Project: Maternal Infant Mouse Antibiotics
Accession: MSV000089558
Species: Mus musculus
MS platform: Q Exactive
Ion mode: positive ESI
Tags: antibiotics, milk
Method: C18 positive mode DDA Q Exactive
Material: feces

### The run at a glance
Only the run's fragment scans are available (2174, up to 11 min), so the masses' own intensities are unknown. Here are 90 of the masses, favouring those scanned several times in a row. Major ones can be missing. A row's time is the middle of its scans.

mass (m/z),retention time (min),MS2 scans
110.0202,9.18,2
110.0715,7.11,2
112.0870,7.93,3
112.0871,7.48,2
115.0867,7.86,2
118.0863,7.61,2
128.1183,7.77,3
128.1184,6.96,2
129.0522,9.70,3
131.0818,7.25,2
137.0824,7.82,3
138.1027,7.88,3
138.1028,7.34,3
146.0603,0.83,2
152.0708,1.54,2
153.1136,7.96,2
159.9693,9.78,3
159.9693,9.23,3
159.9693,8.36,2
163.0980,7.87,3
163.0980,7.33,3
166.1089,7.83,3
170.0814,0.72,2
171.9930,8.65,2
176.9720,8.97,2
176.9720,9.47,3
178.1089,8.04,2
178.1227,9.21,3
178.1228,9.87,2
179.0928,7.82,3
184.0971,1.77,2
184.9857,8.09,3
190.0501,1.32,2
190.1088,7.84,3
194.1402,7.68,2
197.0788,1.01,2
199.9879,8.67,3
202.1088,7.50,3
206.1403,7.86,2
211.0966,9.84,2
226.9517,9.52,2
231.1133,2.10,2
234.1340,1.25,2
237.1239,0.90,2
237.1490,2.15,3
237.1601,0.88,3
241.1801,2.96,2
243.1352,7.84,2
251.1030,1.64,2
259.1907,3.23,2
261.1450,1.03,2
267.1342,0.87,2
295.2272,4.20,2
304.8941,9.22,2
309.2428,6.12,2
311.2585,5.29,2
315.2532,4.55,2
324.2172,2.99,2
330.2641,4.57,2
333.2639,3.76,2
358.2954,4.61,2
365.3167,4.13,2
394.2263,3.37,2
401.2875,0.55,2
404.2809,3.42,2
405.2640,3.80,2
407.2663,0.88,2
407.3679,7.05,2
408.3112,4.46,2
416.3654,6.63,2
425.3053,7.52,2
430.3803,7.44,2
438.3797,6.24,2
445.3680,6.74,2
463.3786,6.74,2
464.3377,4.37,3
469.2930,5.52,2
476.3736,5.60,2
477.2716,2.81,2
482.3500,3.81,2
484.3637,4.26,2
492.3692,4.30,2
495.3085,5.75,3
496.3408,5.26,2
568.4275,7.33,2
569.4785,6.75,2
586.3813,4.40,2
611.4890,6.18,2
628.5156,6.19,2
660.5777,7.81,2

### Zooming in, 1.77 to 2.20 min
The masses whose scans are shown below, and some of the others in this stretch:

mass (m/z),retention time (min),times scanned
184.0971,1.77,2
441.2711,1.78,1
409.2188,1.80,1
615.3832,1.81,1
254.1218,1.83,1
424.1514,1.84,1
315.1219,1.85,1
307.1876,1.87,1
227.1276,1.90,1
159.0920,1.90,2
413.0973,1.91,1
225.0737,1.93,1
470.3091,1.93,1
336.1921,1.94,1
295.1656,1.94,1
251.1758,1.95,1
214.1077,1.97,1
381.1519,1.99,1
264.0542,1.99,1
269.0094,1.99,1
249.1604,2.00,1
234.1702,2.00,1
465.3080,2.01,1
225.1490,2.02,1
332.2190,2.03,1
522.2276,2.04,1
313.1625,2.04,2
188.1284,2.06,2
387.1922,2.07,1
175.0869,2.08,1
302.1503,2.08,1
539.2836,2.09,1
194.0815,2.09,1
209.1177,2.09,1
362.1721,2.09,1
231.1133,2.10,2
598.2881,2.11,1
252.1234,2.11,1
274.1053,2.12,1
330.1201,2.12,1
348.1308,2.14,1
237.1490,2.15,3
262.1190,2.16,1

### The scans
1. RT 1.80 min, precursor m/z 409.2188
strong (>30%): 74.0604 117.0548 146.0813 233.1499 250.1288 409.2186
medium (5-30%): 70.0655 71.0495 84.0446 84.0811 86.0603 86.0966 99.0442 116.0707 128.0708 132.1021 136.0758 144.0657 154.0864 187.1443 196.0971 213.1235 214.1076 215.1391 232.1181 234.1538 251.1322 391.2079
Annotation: Ion formula probably C17H33N2O9+.
Peak assignments:
- 70.0655: C4H8N+
- 71.0495: C4H7O+
- 74.0604: C3H8NO+
- 84.0446: C4H6NO+
- 84.0811: C5H10N+
- 86.0603: C4H8NO+
- 86.0966: C5H12N+
- 99.0442: C5H7O2+
- 116.0707: C5H10NO2+
- 117.0548: C5H9O3+
- 128.0708: C6H10NO2+
- 132.1021: C6H14NO2+
- 136.0758: C8H10NO+
- 144.0657: C6H10NO3+
- 146.0813: C6H12NO3+
- 154.0864: C8H12NO2+
- 187.1443: C9H19N2O2+
- 196.0971: C10H14NO3+
- 213.1235: C10H17N2O3+
- 214.1076: C10H16NO4+
- 215.1391: C10H19N2O3+
- 232.1181: C10H18NO5+
- 233.1499: C10H21N2O4+
- 250.1288: C10H20NO6+
- 391.2079: C17H31N2O8+
- 409.2186: C17H33N2O9+ (precursor)

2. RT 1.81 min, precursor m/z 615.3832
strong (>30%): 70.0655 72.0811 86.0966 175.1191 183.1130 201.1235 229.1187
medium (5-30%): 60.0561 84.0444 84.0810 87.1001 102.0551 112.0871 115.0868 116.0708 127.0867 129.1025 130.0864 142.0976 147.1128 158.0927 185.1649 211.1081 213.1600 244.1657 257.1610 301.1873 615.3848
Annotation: Likely formula C27H50N8O8 ([M+H]+, ion C27H51N8O8+). Class: Polypeptides.
Ranked candidates for C27H50N8O8 [M+H]+:
- CC(C)CC(NC(=O)C(NC(=O)C(N)CCC(=O)O)C(C)C)C(=O)NC(C(=O)NC(CCCNC(=N)N)C(=O)O)C(C)C (in silico), p=11%
- something else, p=89%
Peak assignments:
- 70.0655: C4H8N+
- 72.0811: C4H10N+
- 84.0444: C4H6NO+
- 84.0810: C5H10N+
- 86.0966: C5H12N+
- 102.0551: C4H8NO2+
- 112.0871: C5H10N3+
- 115.0868: C5H11N2O+
- 116.0708: C5H10NO2+
- 127.0867: C6H11N2O+
- 129.1025: C6H13N2O+
- 130.0864: C6H12NO2+
- 142.0976: C6H12N3O+
- 147.1128: C6H15N2O2+
- 158.0927: C6H12N3O2+
- 175.1191: C6H15N4O2+
- 183.1130: C9H15N2O2+
- 185.1649: C10H21N2O+
- 201.1235: C9H17N2O3+
- 211.1081: C10H15N2O3+
- 213.1600: C11H21N2O2+
- 229.1187: C10H17N2O4+
- 244.1657: C11H22N3O3+
- 257.1610: C11H21N4O3+
- 301.1873: C13H25N4O4+
- 615.3848: C27H51N8O8+ (precursor)

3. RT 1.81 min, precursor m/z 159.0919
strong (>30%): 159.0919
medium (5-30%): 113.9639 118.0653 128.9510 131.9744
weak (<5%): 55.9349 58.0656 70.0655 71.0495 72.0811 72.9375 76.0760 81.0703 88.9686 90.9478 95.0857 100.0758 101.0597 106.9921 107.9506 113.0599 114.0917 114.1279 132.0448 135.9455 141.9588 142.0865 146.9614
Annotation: Ion formula probably C10H11N2+.

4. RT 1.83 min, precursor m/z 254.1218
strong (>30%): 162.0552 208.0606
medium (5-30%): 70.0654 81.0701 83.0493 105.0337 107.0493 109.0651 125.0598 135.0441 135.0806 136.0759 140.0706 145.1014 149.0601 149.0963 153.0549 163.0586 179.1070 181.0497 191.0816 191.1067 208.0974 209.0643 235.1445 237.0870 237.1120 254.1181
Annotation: Likely formula C12H13NO4 ([M+NH4]+, ion C12H17N2O4+). What was isolated is the M+1 isotope of that ion.

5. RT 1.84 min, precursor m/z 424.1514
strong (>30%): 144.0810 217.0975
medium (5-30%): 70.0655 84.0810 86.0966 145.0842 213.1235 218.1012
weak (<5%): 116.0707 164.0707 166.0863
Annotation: Low-mass fragments fit 144.0810 C10H10N+, 86.0966 C5H12N+, 84.0810 C5H10N+, 70.0655 C4H8N+. Formula candidates: C22H22N3O6+, score 0.12. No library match.

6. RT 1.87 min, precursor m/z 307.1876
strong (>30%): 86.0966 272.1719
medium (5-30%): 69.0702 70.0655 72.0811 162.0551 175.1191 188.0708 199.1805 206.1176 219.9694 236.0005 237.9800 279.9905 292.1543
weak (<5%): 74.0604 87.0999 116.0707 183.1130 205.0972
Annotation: Low-mass fragments fit 86.0966 C5H12N+, 72.0811 C4H10N+, 70.0655 C4H8N+, 69.0702 C5H9+. No formula scored well. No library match.

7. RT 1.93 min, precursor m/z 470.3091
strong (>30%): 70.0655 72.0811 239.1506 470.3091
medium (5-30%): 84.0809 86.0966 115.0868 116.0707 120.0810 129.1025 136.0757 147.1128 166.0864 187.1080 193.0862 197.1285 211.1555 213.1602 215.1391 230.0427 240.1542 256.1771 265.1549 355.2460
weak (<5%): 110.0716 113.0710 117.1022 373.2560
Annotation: Likely formula C21H39N7O5 ([M+H]+, ion C21H40N7O5+). Class: Polypeptides.
Ranked candidates for C21H39N7O5 [M+H]+:
- CC(C)C(N)C(=O)NC(CCCNC(=N)N)C(=O)NC(C(=O)N1CCCC1C(=O)O)C(C)C (in silico), p=15%
- something else, p=85%
Peak assignments:
- 70.0655: C4H8N+
- 72.0811: C4H10N+
- 84.0809: C5H10N+
- 86.0966: C5H12N+
- 110.0716: C5H8N3+
- 113.0710: C5H9N2O+
- 115.0868: C5H11N2O+
- 116.0707: C5H10NO2+
- 117.1022: C5H13N2O+
- 120.0810: C8H10N+
- 129.1025: C6H13N2O+
- 136.0757: C8H10NO+
- 147.1128: C6H15N2O2+
- 166.0864: C9H12NO2+
- 187.1080: C8H15N2O3+
- 193.0862: C11H13O3+
- 197.1285: C10H17N2O2+
- 211.1555: C10H19N4O+
- 213.1602: C11H21N2O2+
- 215.1391: C10H19N2O3+
- 239.1506: C11H19N4O2+
- 256.1771: C11H22N5O2+
- 265.1549: C14H21N2O3+
- 355.2460: C16H31N6O3+
- 373.2560: C16H33N6O4+
- 470.3091: C21H40N7O5+ (precursor)

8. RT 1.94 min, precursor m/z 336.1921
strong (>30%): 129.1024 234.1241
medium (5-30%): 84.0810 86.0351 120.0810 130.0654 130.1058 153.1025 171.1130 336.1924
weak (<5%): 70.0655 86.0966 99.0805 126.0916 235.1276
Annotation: Likely formula C17H25N3O4 ([M+H]+, ion C17H26N3O4+).
Ranked candidates for C17H25N3O4 [M+H]+:
- CC(=O)NC(Cc1ccccc1)C(=O)NC(CCCCN)C(=O)O, p=18%
- CC(=O)NC(CCCCN)C(=O)NC(Cc1ccccc1)C(=O)O (in silico), p=17%
- something else, p=65%
Peak assignments:
- 70.0655: C4H8N+
- 84.0810: C5H10N+
- 86.0966: C5H12N+
- 99.0805: C6H11O+
- 120.0810: C8H10N+
- 126.0916: C7H12NO+
- 129.1024: C6H13N2O+
- 130.0654: C9H8N+
- 153.1025: C8H13N2O+
- 171.1130: C8H15N2O2+
- 234.1241: C12H16N3O2+
- 336.1924: C17H26N3O4+ (precursor)

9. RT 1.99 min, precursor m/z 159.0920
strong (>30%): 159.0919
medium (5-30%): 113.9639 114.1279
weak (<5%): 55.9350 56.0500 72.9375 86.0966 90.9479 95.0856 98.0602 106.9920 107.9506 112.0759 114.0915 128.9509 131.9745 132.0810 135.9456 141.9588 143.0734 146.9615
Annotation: Ion formula probably C10H11N2+.

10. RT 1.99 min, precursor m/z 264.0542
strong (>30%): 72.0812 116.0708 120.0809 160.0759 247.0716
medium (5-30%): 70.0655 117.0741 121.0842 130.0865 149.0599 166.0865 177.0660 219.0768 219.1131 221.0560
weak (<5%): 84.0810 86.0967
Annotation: Composition C9H14NO6S+; not identified further. Another ion of the same compound would help confirm this.
Peak assignments:
- 166.0865: C9H12NO2+

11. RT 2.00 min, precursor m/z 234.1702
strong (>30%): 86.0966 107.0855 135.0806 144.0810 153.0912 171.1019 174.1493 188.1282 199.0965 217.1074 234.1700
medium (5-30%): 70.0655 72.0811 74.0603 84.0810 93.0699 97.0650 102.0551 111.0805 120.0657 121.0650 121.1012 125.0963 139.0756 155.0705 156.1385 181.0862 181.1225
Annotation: Composition C11H24NO4+; not identified further.
Peak assignments:
- 70.0655: C4H8N+
- 72.0811: C4H10N+
- 74.0603: C3H8NO+
- 84.0810: C5H10N+
- 86.0966: C5H12N+
- 93.0699: C7H9+
- 97.0650: C6H9O+
- 102.0551: C4H8NO2+
- 107.0855: C8H11+
- 111.0805: C7H11O+
- 120.0657: C4H10NO3+
- 121.0650: C8H9O+
- 125.0963: C8H13O+
- 135.0806: C9H11O+
- 139.0756: C8H11O2+
- 153.0912: C9H13O2+
- 156.1385: C9H18NO+
- 171.1019: C9H15O3+
- 174.1493: C9H20NO2+
- 181.1225: C11H17O2+
- 188.1282: C9H18NO3+
- 234.1700: C11H24NO4+ (precursor)

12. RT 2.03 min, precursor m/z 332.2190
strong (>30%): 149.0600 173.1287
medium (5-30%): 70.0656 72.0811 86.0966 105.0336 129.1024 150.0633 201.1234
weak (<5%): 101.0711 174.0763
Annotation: Likely formula C15H29N3O5 ([M+H]+, ion C15H30N3O5+).
Ranked candidates for C15H29N3O5 [M+H]+:
- Thr-Val-Ile, CCC(C)C(NC(=O)C(NC(=O)C(N)C(C)O)C(C)C)C(=O)O, p=9%
- Thr-Val-Leu, CC(C)CC(NC(=O)C(NC(=O)C(N)C(C)O)C(C)C)C(=O)O, p=4%
- something else, p=87%
Peak assignments:
- 70.0656: C4H8N+
- 72.0811: C4H10N+
- 86.0966: C5H12N+
- 101.0711: C4H9N2O+
- 105.0336: C7H5O+
- 129.1024: C6H13N2O+
- 149.0600: C9H9O2+
- 173.1287: C8H17N2O2+
- 174.0763: C7H12NO4+
- 201.1234: C9H17N2O3+

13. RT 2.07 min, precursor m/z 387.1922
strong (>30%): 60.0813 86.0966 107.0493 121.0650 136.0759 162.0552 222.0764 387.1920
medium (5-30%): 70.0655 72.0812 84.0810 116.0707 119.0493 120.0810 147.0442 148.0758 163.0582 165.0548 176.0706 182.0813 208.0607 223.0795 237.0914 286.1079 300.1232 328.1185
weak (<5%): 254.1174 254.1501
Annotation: Likely formula C21H27N2O5 ([M]+, ion C21H27N2O5+). Class: Carboxylic acids and derivatives.
Ranked candidates for C21H27N2O5 [M]+:
- C[N+](C)(C)C(Cc1ccc(O)cc1)C(=O)NC(Cc1ccc(O)cc1)C(=O)O (in silico), p=22%
- something else, p=78%
Peak assignments:
- 60.0813: C3H10N+
- 70.0655: C4H8N+
- 72.0812: C4H10N+
- 84.0810: C5H10N+
- 86.0966: C5H12N+
- 107.0493: C7H7O+
- 116.0707: C5H10NO2+
- 119.0493: C8H7O+
- 120.0810: C8H10N+
- 121.0650: C8H9O+
- 136.0759: C8H10NO+
- 147.0442: C9H7O2+
- 148.0758: C9H10NO+
- 162.0552: C9H8NO2+
- 165.0548: C9H9O3+
- 176.0706: C10H10NO2+
- 182.0813: C9H12NO3+
- 208.0607: C10H10NO4+
- 222.0764: C11H12NO4+
- 237.0914: C16H13O2+
- 254.1174: C16H16NO2+
- 286.1079: C16H16NO4+
- 300.1232: C17H18NO4+
- 328.1185: C18H18NO5+
- 387.1920: C21H27N2O5+ (precursor)

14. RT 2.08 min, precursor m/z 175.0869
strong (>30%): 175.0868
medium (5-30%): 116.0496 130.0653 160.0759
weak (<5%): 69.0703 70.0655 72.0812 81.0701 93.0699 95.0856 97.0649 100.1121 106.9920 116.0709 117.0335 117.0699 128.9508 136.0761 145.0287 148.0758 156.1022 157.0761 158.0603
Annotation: Likely formula C10H10N2O ([M+H]+, ion C10H11N2O+).

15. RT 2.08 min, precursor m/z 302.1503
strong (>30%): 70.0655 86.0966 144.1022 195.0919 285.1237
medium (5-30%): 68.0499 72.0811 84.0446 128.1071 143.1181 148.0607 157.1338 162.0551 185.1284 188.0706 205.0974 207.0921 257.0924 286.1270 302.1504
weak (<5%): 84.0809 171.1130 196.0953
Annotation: Tentatively prolyltryptophan, O=C(O)C(Cc1c[nH]c2ccccc12)NC(=O)C1CCCN1 or a related isomer (C16H19N3O3, [M+H]+). Class: Carboxylic acids and derivatives.
Peak assignments:
- 68.0499: C4H6N+
- 70.0655: C4H8N+
- 72.0811: C4H10N+
- 84.0446: C4H6NO+
- 84.0809: C5H10N+
- 86.0966: C5H12N+
- 128.1071: C7H14NO+
- 143.1181: C7H15N2O+
- 144.1022: C7H14NO2+
- 162.0551: C9H8NO2+
- 171.1130: C8H15N2O2+
- 188.0706: C11H10NO2+
- 195.0919: C13H11N2+
- 205.0974: C11H13N2O2+
- 207.0921: C14H11N2+
- 257.0924: C14H13N2O3+
- 285.1237: C16H17N2O3+
- 302.1504: C16H20N3O3+ (precursor)

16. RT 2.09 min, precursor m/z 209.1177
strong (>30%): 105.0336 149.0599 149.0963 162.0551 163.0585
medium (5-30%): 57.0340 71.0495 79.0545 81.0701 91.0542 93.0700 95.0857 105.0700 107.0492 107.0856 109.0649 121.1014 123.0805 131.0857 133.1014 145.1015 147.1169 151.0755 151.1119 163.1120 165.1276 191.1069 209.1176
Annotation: Likely formula C12H16O3 ([M+H]+, ion C12H17O3+).
Peak assignments:
- 57.0340: C3H5O+
- 71.0495: C4H7O+
- 79.0545: C6H7+
- 81.0701: C6H9+
- 91.0542: C7H7+
- 93.0700: C7H9+
- 95.0857: C7H11+
- 105.0336: C7H5O+
- 105.0700: C8H9+
- 107.0492: C7H7O+
- 107.0856: C8H11+
- 109.0649: C7H9O+
- 123.0805: C8H11O+
- 131.0857: C10H11+
- 145.1015: C11H13+
- 147.1169: C11H15+
- 149.0599: C9H9O2+
- 149.0963: C10H13O+
- 151.0755: C9H11O2+
- 151.1119: C10H15O+
- 163.1120: C11H15O+
- 165.1276: C11H17O+
- 191.1069: C12H15O2+
- 209.1176: C12H17O3+ (precursor)

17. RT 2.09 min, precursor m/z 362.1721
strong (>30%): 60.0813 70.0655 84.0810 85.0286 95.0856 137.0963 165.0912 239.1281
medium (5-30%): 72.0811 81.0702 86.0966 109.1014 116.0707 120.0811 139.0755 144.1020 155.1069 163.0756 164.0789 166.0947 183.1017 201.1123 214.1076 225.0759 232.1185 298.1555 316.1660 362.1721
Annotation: Losses from the precursor: CH2O2 to 316.1660. Formula candidates: C18H24N3O5+, score 0.53. Top candidate: [M+H]+ of C18H23N3O5. Assuming C18H24N3O5+: fragments: 316.1660 C17H22N3O3+, 298.1555 C17H20N3O2+, 239.1281 C13H19O4+, 232.1185 C10H18NO5+, 225.0759 C11H13O5+, 214.1076 C10H16NO4+, 201.1123 C10H17O4+, 183.1017 C10H15O3+, 165.0912 C10H13O2+, 163.0756 C10H11O2+, 155.1069 C9H15O2+, 144.1020 C7H14NO2+, 139.0755 C8H11O2+, 137.0963 C9H13O+, 120.0811 C8H10N+, 116.0707 C5H10NO2+, 109.1014 C8H13+, 95.0856 C7H11+, 86.0966 C5H12N+, 85.0286 C4H5O2+, 84.0810 C5H10N+, 81.0702 C6H9+, 72.0811 C4H10N+, 70.0655 C4H8N+, 60.0813 C3H10N+. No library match.

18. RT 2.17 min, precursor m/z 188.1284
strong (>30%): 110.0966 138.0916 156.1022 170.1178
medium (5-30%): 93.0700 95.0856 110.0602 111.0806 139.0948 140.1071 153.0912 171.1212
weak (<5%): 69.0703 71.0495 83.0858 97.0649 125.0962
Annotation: Likely formula C9H17NO3 ([M+H]+, ion C9H18NO3+).
Peak assignments:
- 69.0703: C5H9+
- 71.0495: C4H7O+
- 83.0858: C6H11+
- 93.0700: C7H9+
- 95.0856: C7H11+
- 97.0649: C6H9O+
- 110.0602: C6H8NO+
- 110.0966: C7H12N+
- 111.0806: C7H11O+
- 125.0962: C8H13O+
- 138.0916: C8H12NO+
- 140.1071: C8H14NO+
- 153.0912: C9H13O2+
- 156.1022: C8H14NO2+
- 170.1178: C9H16NO2+

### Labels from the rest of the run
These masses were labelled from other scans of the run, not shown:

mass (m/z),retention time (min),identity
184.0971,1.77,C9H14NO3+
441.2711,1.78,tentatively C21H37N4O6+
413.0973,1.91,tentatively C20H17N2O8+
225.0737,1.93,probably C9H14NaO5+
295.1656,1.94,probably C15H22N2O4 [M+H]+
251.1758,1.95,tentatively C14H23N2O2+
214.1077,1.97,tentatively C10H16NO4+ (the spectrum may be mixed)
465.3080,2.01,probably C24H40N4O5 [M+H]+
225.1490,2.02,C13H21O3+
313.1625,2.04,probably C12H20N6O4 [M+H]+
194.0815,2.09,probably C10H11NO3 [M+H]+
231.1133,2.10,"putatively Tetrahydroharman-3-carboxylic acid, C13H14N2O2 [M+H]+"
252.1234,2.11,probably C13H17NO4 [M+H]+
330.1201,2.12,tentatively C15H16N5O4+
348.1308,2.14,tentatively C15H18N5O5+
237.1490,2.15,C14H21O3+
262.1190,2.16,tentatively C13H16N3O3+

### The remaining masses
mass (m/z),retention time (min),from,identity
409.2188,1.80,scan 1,tentatively C17H33N2O9+
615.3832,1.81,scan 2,probably C27H50N8O8 [M+H]+
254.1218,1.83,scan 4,perhaps an isotope peak of C12H17N2O4+
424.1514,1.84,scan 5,unlabelled
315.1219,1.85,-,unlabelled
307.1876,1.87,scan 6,unlabelled
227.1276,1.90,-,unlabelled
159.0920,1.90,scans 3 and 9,tentatively C10H11N2+
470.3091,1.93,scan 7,probably C21H39N7O5 [M+H]+
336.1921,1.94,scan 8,probably C17H25N3O4 [M+H]+
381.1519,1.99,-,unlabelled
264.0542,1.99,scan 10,probably C9H14NO6S+
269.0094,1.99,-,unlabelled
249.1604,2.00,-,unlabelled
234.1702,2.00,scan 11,C11H24NO4+
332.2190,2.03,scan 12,probably C15H29N3O5 [M+H]+
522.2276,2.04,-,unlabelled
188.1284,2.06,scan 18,probably C9H17NO3 [M+H]+
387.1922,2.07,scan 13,probably C21H27N2O5 [M]+
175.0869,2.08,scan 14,probably C10H10N2O [M+H]+
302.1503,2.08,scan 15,"tentatively prolyltryptophan or an isomer, C16H19N3O3 [M+H]+"
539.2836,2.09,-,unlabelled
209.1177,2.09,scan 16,probably C12H16O3 [M+H]+
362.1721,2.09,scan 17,unlabelled
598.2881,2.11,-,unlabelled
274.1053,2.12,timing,probably [M+Na]+ of the molecule that gives 252.1234 (C13H17NO4)

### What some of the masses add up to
- At 2.11 min, 2 masses probably come from one molecule, C13H17NO4: 252.1234 [M+H]+ and 274.1053 [M+Na]+.